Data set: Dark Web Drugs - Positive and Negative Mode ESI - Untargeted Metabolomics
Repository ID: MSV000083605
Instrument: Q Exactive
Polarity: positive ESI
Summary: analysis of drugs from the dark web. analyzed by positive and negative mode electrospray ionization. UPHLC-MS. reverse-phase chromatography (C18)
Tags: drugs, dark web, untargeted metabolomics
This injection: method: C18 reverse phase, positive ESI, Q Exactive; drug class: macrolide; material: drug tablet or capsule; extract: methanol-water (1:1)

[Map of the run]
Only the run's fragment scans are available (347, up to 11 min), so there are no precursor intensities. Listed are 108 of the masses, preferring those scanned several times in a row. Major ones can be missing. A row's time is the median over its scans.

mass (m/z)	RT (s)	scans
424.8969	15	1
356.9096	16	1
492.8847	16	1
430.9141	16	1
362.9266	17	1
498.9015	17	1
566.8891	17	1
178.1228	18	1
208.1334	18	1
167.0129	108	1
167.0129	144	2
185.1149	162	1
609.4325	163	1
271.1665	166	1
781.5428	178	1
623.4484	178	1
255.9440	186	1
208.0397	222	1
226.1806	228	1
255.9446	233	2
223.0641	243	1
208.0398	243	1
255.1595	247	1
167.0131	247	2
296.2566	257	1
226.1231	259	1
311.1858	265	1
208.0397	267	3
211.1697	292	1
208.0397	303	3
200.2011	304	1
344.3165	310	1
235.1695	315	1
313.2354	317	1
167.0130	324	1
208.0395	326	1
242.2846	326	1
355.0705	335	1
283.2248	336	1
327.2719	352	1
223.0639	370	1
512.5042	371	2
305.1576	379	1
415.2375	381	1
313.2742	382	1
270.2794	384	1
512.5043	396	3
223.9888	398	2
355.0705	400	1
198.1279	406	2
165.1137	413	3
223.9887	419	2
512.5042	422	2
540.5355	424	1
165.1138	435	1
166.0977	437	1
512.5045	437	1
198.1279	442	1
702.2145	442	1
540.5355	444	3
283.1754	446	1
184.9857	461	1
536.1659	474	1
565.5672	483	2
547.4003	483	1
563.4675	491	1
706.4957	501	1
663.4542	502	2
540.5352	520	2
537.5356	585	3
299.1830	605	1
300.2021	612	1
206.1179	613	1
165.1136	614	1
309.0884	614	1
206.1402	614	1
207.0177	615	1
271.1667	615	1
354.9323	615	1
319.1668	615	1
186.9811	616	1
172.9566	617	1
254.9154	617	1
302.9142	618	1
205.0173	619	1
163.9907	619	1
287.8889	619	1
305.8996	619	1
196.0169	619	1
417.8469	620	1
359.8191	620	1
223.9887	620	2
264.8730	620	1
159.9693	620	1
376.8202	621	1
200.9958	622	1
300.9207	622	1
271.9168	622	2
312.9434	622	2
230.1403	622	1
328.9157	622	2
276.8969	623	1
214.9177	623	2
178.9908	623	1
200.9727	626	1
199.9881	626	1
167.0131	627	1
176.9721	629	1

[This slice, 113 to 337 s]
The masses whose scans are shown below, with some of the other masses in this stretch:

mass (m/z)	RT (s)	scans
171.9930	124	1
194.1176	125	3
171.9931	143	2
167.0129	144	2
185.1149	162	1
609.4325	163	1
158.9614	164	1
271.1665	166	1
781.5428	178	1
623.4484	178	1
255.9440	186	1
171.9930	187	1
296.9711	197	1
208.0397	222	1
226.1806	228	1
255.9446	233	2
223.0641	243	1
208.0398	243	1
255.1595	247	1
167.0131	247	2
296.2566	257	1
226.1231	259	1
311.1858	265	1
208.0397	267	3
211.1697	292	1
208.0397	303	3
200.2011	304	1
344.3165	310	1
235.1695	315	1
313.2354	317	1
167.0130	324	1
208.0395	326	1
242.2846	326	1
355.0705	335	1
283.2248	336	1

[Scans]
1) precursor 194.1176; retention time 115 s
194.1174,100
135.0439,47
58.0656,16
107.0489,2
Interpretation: [M]+ of C11H16NO2; best candidate, uncertain: (4-carboxyphenyl)methyl-trimethylazanium, C[N+](C)(C)Cc1ccc(C(=O)O)cc1. (p = 0.58).
Fragment ions:
  58.0656 C3H8N+
  107.0489 C7H7O+ loss of C4H9NO
  135.0439 C8H7O2+ loss of C3H9N
  194.1174 C11H16NO2+ (precursor)
Structure candidates for C11H16NO2 [M]+, most likely first:
  58% (4-carboxyphenyl)methyl-trimethylazanium, C[N+](C)(C)Cc1ccc(C(=O)O)cc1
  6% (3-carboxyphenyl)methyl-trimethylazanium, C[N+](C)(C)Cc1cccc(C(=O)O)c1
  36% other

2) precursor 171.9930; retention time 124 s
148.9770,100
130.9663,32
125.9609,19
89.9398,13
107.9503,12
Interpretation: Reads as inorganic or metal-containing ion. (p = 0.80)

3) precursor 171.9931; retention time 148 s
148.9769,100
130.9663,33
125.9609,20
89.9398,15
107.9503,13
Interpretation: Reads as inorganic or metal-containing ion. (p = 0.80)

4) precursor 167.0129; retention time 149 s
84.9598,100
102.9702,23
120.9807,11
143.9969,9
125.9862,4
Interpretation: Reads as inorganic or metal-containing ion. (p = 0.80)

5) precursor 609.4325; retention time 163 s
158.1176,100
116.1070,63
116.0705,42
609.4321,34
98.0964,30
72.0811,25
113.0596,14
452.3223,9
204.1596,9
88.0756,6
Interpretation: C30H61N2O10+; most likely C30H60N2O10 as [M+H]+. No structure assigned. (p = 0.81).
Fragment ions:
  72.0811 C4H10N+
  88.0756 C4H10NO+
  98.0964 C6H12N+
  113.0596 C6H9O2+
  116.0705 C5H10NO2+
  116.1070 C6H14NO+
  158.1176 C8H16NO2+
  204.1596 C10H22NO3+
  452.3223 C22H46NO8+
  609.4321 C30H61N2O10+ (precursor)
Structure candidates for C30H60N2O10 [M+H]+, most likely first:
  18% CCC(O)C(C)(O)C(O)C(C)N(C)CC(C)CC(C)(O)C(OC1OC(C)CC(N(C)C)C1O)C(C)C(O)C(C)C(=O)O
  82% other

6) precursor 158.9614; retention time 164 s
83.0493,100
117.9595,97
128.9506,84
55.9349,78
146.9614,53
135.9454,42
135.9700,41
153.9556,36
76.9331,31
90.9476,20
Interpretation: Reads as salt cluster ion. (p = 0.80)

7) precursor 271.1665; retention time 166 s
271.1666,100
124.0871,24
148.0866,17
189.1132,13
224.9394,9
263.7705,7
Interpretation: Best ion formula, uncertain: C14H19N6+. (p = 0.51).
Fragment ions:
  124.0871 C6H10N3+
  148.0866 C8H10N3+
  189.1132 C10H13N4+ loss of C4H6N2
  271.1666 C14H19N6+ (precursor)

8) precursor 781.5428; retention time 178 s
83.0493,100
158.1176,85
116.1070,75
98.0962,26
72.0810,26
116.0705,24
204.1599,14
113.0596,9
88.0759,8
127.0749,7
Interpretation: Formula: undetermined. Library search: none.

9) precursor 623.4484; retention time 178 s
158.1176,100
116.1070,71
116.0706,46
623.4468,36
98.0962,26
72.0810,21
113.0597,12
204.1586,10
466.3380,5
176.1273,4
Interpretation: Candidate ion formulas, none certain: C31H63N2O10+, score 0.13. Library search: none.

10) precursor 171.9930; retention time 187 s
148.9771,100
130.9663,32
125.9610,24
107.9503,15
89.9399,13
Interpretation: Reads as inorganic or metal-containing ion. (p = 0.80)

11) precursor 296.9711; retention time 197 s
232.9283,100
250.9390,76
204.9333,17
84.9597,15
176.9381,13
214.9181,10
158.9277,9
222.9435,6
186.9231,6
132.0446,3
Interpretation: Reads as inorganic or metal-containing ion. (p = 0.80)

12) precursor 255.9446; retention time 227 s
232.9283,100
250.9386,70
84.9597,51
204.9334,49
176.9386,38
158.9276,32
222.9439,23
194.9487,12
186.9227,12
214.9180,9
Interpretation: Reads as inorganic or metal-containing ion. (p = 0.80)

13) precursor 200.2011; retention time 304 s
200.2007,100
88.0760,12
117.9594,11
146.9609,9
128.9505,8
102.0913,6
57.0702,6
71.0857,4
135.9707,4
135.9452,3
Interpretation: Likely Dodecanamide, CCCCCCCCCCCC(N)=O or a close isomer (C12H25NO, [M+H]+).

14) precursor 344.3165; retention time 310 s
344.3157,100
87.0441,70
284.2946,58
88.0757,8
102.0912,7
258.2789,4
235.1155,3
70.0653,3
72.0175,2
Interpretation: C20H42NO3+; most likely C20H41NO3 as [M+H]+. No structure assigned. (p = 0.90).
Fragment ions:
  87.0441 C4H7O2+
  88.0757 C4H10NO+
  102.0912 C5H12NO+
  258.2789 C16H36NO+ loss of C4H6O2
  284.2946 C18H38NO+ loss of C2H4O2
  344.3157 C20H42NO3+ (precursor)
Structure candidates for C20H41NO3 [M+H]+, most likely first:
  19% CCCCCCCCCCCCCCN(CCO)CCOC(C)=O (in silico)
  81% other

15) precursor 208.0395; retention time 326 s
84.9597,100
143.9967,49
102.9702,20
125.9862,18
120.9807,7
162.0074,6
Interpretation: Likely calcium adduct ion: CaC7H10N3O2+. (p = 0.80)

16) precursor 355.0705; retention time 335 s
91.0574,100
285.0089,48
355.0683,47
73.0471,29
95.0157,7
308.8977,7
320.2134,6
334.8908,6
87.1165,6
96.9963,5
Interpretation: Reads as siloxane background ion. (p = 0.95)

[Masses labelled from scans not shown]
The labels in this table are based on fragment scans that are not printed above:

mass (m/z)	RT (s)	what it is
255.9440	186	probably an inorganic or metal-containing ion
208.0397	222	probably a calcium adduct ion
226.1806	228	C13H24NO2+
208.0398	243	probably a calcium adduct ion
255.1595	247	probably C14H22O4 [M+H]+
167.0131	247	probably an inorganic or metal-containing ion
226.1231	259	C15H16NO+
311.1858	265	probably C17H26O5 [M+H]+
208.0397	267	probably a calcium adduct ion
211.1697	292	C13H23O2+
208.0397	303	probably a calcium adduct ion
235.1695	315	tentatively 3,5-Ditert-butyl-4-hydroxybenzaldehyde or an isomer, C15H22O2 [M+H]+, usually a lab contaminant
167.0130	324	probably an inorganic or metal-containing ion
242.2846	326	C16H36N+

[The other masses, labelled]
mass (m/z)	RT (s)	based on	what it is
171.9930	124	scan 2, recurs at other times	probably an inorganic or metal-containing ion (perhaps background, or a peak's tail)
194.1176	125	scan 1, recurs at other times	tentatively (4-carboxyphenyl)methyl-trimethylazanium, C11H16NO2 [M]+, usually a lab contaminant (perhaps background, or a peak's tail)
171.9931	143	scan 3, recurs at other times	probably an inorganic or metal-containing ion (perhaps background, or a peak's tail)
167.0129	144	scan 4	probably an inorganic or metal-containing ion
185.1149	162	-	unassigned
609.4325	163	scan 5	probably C30H60N2O10 [M+H]+
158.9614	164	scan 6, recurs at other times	probably a salt cluster ion (perhaps background, or a peak's tail)
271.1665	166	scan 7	tentatively C14H19N6+
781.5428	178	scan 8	unassigned
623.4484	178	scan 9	unassigned
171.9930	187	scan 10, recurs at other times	probably an inorganic or metal-containing ion (perhaps background, or a peak's tail)
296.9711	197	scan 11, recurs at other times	probably an inorganic or metal-containing ion (perhaps background, or a peak's tail)
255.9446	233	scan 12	probably an inorganic or metal-containing ion
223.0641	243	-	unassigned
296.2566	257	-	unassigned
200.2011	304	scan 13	likely Dodecanamide or an isomer, C12H25NO [M+H]+, usually a lab contaminant
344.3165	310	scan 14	probably C20H41NO3 [M+H]+
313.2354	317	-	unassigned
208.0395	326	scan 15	probably a calcium adduct ion
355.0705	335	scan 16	probably a siloxane background ion
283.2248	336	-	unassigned